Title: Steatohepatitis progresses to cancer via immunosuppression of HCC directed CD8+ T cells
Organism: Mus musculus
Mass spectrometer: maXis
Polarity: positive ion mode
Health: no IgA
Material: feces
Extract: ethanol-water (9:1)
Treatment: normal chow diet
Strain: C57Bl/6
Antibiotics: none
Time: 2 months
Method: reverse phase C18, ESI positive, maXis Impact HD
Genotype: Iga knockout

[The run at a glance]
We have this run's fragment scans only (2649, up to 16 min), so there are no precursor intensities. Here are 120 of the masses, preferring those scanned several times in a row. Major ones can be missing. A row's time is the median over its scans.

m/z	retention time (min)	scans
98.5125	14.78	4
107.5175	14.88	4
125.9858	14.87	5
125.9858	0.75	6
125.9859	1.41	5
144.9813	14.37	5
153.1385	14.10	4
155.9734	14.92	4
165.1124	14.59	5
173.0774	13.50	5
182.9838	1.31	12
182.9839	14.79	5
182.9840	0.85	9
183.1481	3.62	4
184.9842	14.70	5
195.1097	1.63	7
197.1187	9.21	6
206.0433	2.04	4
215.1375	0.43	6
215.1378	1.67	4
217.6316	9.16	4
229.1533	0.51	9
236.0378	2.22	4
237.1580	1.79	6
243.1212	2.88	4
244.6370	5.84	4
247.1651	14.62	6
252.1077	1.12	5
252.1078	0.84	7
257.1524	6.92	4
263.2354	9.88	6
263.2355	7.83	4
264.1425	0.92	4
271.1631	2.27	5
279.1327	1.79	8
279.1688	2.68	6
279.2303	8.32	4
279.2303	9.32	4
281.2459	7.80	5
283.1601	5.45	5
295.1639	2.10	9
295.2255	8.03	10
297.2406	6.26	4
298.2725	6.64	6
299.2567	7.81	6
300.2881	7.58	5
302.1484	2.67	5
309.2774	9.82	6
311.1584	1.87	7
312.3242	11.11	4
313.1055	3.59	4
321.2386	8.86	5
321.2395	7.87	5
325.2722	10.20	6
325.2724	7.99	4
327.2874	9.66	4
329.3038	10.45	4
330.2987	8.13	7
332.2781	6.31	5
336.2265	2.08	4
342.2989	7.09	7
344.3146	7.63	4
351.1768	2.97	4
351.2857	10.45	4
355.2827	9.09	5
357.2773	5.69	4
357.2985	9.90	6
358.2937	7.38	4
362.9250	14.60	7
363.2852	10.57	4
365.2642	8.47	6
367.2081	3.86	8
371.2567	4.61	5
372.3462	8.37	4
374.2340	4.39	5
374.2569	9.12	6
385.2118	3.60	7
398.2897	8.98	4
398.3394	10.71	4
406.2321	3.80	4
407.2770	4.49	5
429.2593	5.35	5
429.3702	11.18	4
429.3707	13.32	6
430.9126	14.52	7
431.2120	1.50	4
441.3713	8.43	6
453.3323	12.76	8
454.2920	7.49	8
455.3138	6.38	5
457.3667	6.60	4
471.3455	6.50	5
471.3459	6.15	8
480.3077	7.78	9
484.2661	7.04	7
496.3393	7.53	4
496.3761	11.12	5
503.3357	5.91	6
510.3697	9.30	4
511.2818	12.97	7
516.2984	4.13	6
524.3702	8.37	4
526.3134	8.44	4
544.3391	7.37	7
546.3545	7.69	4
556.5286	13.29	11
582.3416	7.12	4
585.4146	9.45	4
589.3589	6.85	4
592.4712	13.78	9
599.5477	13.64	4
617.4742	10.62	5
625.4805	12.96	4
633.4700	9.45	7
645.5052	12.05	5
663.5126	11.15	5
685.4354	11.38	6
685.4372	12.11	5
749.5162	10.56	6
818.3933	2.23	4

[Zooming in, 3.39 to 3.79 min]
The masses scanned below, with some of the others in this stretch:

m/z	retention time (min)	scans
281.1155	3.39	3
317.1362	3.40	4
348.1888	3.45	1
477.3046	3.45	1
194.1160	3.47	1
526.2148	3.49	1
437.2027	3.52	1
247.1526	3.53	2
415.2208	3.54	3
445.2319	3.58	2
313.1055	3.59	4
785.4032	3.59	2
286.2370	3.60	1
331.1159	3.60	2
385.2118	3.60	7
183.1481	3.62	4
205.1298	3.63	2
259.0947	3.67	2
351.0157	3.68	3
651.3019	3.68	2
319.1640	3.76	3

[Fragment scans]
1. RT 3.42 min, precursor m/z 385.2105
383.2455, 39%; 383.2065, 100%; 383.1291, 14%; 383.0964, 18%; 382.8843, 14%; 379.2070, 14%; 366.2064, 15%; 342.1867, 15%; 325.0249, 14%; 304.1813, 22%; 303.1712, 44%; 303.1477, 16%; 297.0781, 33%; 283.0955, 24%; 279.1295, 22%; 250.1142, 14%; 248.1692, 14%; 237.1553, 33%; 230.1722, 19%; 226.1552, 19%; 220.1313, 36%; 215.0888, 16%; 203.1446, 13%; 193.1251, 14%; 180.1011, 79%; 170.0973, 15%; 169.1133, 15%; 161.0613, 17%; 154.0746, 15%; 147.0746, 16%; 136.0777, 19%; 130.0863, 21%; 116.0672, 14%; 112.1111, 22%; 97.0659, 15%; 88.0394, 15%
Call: Small ions: 147.0746 C5H11N2O3+, 112.1111 C7H14N+, 88.0394 C3H6NO2+.

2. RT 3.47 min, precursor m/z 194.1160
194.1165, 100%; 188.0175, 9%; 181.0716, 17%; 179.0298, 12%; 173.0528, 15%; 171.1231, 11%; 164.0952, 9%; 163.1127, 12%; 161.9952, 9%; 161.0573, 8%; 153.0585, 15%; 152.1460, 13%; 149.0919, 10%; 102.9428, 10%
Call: Ion formula probably C11H16NO2+. This scan alone may not settle the call.

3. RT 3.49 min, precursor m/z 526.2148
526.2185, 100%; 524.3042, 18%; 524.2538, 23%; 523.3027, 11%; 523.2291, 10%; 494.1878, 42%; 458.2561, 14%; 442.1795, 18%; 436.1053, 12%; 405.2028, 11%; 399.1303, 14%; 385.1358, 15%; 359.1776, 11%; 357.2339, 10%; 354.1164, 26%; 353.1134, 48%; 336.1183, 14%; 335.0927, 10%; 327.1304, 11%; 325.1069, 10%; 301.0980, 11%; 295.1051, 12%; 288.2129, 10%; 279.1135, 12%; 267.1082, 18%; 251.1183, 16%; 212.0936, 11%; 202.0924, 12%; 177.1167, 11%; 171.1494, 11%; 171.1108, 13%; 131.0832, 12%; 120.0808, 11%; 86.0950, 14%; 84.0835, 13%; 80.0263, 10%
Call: Neutral losses: CH4O to 494.1878. Small ions: 120.0808 C8H10N+, 86.0950 C5H12N+.

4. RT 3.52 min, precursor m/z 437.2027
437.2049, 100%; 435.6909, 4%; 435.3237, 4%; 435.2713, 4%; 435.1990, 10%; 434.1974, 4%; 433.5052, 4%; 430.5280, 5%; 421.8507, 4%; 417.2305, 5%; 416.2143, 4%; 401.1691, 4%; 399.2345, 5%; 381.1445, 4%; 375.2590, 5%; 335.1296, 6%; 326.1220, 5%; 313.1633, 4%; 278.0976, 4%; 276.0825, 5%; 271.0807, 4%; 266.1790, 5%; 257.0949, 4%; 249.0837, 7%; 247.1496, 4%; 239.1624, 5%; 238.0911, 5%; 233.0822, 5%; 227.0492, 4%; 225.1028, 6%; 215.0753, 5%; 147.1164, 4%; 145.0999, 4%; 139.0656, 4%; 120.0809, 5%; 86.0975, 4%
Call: Likely formula C23H30N2O5 ([M+Na]+, ion C23H30N2NaO5+). Class: Phenols. Another ion of the same compound would help confirm this.
Peak assignments:
  m/z 86.0975 C5H12N+
  m/z 120.0809 C8H10N+
  m/z 145.0999 C11H13+
  m/z 147.1164 C11H15+
  m/z 225.1028 C14H13N2O+
  m/z 278.0976 C12H17NNaO5+
  m/z 437.2049 C23H30N2NaO5+ (precursor)

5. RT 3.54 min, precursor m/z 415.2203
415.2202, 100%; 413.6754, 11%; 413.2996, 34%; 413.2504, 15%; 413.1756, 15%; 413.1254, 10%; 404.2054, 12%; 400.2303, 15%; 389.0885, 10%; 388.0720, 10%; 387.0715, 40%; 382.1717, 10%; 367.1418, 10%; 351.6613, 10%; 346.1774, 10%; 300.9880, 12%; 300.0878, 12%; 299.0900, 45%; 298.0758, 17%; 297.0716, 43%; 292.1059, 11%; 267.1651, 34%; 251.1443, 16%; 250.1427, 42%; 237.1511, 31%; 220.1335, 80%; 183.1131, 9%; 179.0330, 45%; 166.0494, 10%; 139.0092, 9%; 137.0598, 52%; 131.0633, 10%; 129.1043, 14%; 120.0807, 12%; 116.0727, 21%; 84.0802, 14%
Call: Comes out with scan 4, and together they fit one molecule, C23H30N2O5, as [M+Na]+ there and [M+H]+ here. So this ion is probably C23H31N2O5+.

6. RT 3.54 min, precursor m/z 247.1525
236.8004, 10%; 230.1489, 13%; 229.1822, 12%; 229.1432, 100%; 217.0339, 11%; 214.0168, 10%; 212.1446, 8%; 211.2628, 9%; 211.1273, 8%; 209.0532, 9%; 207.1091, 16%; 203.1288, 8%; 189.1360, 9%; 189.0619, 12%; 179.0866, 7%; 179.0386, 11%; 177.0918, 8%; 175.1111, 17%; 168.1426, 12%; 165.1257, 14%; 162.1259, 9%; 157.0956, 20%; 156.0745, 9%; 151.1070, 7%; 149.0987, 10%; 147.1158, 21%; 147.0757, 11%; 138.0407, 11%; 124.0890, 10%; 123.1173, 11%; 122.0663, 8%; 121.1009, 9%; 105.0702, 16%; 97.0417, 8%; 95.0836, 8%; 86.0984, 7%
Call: Ion formula probably C12H23O5+. This scan alone may not settle the call.
Peak assignments:
  m/z 95.0836 C7H11+
  m/z 105.0702 C8H9+
  m/z 121.1009 C9H13+
  m/z 123.1173 C9H15+
  m/z 147.1158 C11H15+
  m/z 165.1257 C11H17O+
  m/z 175.1111 C12H15O+
  m/z 177.0918 C11H13O2+
  m/z 229.1432 C12H21O4+ (H2O lost)

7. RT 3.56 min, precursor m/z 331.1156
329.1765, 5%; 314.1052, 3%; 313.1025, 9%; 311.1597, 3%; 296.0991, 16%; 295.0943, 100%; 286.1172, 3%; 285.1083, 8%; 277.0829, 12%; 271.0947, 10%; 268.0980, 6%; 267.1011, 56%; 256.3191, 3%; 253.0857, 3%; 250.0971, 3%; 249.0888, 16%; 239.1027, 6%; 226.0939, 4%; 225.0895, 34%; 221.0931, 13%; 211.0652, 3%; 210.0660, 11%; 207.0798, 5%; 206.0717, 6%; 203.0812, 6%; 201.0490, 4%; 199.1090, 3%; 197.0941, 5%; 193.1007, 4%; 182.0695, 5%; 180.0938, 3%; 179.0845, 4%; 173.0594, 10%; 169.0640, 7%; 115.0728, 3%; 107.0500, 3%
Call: Likely formula C18H18O6 ([M+H]+, ion C18H19O6+).
Peak assignments:
  m/z 169.0640 C12H9O+
  m/z 173.0594 C11H9O2+
  m/z 179.0845 C14H11+
  m/z 193.1007 C15H13+
  m/z 197.0941 C14H13O+
  m/z 207.0798 C15H11O+
  m/z 221.0931 C16H13O+
  m/z 225.0895 C15H13O2+
  m/z 249.0888 C17H13O2+
  m/z 267.1011 C17H15O3+ (CH2O2 + H2O lost)
  m/z 271.0947 C16H15O4+ (C2H4O2 lost)
  m/z 277.0829 C18H13O3+ (3 H2O lost)
  m/z 285.1083 C17H17O4+ (CH2O2 lost)
  m/z 295.0943 C18H15O4+ (2 H2O lost)
  m/z 313.1025 C18H17O5+ (H2O lost)
Ranked candidates for C18H18O6 [M+H]+:
  O=C(O)CCc1ccc(O)c(-c2cc(CCC(=O)O)ccc2O)c1 (0.26)
  O=C(O)CCc1ccc(Oc2cc(CCC(=O)O)ccc2O)cc1 (0.08)
  none of these (0.66)

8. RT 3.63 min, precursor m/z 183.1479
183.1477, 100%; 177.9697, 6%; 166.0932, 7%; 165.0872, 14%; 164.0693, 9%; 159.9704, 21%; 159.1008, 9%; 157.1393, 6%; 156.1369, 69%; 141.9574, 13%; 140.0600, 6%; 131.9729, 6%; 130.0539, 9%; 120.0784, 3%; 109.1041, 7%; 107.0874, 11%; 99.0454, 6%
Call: Composition C10H19N2O+; not identified further. This scan alone may not settle the call.

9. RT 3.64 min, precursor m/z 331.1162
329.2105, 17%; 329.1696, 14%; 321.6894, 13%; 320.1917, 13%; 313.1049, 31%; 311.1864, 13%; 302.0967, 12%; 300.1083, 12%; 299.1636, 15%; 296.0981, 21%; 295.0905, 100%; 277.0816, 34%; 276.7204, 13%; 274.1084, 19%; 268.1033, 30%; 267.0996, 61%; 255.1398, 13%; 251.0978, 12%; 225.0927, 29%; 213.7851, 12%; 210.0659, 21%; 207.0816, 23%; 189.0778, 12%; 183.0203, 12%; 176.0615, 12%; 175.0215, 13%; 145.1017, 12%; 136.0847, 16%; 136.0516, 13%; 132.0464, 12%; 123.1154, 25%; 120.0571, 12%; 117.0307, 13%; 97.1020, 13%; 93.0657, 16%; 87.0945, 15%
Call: Neutral losses: H2O to 313.1049, CH2O2 + H2O to 267.0996. Small ions: 97.1020 C7H13+.

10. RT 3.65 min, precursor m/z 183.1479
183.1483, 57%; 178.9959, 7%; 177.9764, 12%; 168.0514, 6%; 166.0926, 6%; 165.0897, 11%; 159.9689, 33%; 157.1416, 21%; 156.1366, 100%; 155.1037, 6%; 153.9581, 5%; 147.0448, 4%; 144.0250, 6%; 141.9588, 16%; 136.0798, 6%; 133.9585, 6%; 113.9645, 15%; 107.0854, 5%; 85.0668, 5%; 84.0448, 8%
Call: Composition C10H19N2O+; not identified further. This scan alone may not settle the call.

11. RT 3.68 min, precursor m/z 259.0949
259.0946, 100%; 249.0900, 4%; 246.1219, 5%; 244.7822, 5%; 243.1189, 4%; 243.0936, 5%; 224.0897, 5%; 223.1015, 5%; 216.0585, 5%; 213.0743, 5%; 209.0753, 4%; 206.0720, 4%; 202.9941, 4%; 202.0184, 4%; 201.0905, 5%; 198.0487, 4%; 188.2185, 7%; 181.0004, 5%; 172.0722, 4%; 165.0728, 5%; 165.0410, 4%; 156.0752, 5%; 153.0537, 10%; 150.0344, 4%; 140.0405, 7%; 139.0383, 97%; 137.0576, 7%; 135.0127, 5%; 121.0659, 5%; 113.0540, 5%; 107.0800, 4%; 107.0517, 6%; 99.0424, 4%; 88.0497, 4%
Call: Ion formula probably C15H15O4+.
Peak assignments:
  m/z 99.0424 C5H7O2+
  m/z 137.0576 C8H9O2+
  m/z 139.0383 C7H7O3+
  m/z 153.0537 C8H9O3+
  m/z 201.0905 C13H13O2+ (C2H2O2 lost)
  m/z 259.0946 C15H15O4+ (precursor)
Ranked candidates for C15H14O4 [M+H]+:
  O=C1CCC2=C(C1)OCC(c1ccc(O)cc1)C2=O (0.14)
  none of these (0.86)

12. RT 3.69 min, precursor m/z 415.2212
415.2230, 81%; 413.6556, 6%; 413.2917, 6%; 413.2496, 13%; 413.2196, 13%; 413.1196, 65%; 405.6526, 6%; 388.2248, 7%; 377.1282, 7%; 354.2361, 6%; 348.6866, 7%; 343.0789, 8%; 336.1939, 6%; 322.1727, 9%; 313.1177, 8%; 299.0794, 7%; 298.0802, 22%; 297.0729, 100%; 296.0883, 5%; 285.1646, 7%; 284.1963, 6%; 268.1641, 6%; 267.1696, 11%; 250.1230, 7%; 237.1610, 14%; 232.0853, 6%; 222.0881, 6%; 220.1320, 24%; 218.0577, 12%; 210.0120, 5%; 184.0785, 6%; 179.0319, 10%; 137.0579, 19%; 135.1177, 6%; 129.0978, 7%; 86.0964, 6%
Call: Appears at about the same time as scan 4, and together they fit one molecule, C23H30N2O5, as [M+Na]+ there and [M+H]+ here. The ion is then C23H31N2O5+.

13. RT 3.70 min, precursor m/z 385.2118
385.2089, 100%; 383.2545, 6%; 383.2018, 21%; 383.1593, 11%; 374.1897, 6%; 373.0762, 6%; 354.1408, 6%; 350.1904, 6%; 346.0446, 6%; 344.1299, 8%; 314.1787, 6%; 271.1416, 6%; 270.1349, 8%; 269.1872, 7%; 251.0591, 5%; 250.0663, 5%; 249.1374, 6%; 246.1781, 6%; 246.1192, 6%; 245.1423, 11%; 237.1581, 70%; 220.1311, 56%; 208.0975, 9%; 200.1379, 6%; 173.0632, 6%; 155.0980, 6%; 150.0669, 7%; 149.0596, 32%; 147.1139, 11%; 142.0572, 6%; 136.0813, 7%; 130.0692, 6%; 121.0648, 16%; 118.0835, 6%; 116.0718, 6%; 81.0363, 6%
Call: Ion formula probably C22H29N2O4+.
Peak assignments:
  m/z 121.0648 C8H9O+
  m/z 149.0596 C9H9O2+
  m/z 208.0975 C11H14NO3+
  m/z 220.1311 C13H18NO2+
  m/z 237.1581 C13H21N2O2+
  m/z 249.1374 C17H17N2+
  m/z 271.1416 C16H19N2O2+
  m/z 385.2089 C22H29N2O4+ (precursor)

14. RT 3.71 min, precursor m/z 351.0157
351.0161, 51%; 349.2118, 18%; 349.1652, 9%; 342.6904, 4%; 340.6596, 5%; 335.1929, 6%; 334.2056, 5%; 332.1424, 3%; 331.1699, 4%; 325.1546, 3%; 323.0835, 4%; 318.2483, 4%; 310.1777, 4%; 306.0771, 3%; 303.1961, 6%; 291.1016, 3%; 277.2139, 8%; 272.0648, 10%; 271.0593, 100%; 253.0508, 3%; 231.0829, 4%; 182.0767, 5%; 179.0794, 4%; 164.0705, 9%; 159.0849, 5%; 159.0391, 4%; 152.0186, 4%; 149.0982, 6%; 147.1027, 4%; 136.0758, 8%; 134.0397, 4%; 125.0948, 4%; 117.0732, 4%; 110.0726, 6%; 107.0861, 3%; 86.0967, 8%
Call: Ion formula probably C15H11O8S+. This scan alone may not settle the call.
Peak assignments:
  m/z 271.0593 C15H11O5+ (SO3 lost)
  m/z 351.0161 C15H11O8S+ (precursor)

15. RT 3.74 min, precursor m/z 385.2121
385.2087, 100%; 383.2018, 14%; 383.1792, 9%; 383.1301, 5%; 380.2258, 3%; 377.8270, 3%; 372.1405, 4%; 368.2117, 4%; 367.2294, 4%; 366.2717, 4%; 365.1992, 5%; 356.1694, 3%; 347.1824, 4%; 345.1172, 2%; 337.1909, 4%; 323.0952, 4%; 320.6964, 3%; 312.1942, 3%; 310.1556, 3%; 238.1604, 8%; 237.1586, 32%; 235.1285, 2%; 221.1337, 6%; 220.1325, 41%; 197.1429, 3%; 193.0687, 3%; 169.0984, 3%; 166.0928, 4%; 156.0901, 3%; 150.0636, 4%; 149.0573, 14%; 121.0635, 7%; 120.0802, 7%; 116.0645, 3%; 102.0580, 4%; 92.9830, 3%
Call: Ion formula probably C22H29N2O4+.
Peak assignments:
  m/z 120.0802 C8H10N+
  m/z 121.0635 C8H9O+
  m/z 149.0573 C9H9O2+
  m/z 220.1325 C13H18NO2+
  m/z 237.1586 C13H21N2O2+
  m/z 312.1942 C20H26NO2+ (C2H3NO2 lost)
  m/z 337.1909 C21H25N2O2+ (CH4O2 lost)
  m/z 385.2087 C22H29N2O4+ (precursor)

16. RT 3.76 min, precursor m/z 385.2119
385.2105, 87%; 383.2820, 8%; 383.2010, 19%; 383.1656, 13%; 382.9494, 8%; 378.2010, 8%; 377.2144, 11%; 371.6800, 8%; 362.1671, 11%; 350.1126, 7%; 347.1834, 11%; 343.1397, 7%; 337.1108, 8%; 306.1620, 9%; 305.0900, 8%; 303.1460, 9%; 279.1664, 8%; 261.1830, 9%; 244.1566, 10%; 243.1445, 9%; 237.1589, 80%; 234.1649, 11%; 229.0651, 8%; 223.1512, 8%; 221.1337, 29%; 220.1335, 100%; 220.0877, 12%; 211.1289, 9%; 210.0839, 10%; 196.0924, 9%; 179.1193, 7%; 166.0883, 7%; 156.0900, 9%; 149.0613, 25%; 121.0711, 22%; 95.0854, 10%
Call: Ion formula probably C22H29N2O4+. This scan alone may not settle the call.
Peak assignments:
  m/z 95.0854 C7H11+
  m/z 220.1335 C13H18NO2+
  m/z 237.1589 C13H21N2O2+
  m/z 261.1830 C17H25O2+
  m/z 279.1664 C15H23N2O3+
  m/z 303.1460 C20H19N2O+
  m/z 385.2105 C22H29N2O4+ (precursor)

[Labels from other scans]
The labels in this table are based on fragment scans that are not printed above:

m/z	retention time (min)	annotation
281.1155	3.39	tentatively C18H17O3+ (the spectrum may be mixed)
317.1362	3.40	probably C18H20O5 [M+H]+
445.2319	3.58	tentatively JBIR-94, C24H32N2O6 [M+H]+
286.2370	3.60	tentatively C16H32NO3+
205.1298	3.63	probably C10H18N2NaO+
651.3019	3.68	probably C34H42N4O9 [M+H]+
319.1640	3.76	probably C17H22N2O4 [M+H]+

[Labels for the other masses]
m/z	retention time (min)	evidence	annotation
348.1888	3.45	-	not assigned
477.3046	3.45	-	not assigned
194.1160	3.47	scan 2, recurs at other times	tentatively C11H16NO2+ (perhaps background, or a peak's tail)
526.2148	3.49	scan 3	not assigned
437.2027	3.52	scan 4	probably C23H30N2O5 [M+Na]+
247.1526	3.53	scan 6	tentatively C12H23O5+
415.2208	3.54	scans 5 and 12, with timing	probably [M+H]+ of the molecule that gives 437.2027 (C23H30N2O5)
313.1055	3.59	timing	probably [M+H-H2O]+ of the molecule that gives 331.1159 (C18H18O6)
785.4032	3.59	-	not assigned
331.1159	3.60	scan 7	probably C18H18O6 [M+H]+
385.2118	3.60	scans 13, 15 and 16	tentatively C22H29N2O4+
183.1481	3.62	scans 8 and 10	probably C10H19N2O+
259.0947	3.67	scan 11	tentatively C15H15O4+
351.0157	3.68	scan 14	tentatively C15H11O8S+

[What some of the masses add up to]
- At 3.52 min, 2 masses probably come from one molecule, C23H30N2O5: 437.2027 [M+Na]+ and 415.2208 [M+H]+.
- At 3.60 min, 2 masses probably come from one molecule, C18H18O6: 331.1159 [M+H]+ and 313.1055 [M+H-H2O]+.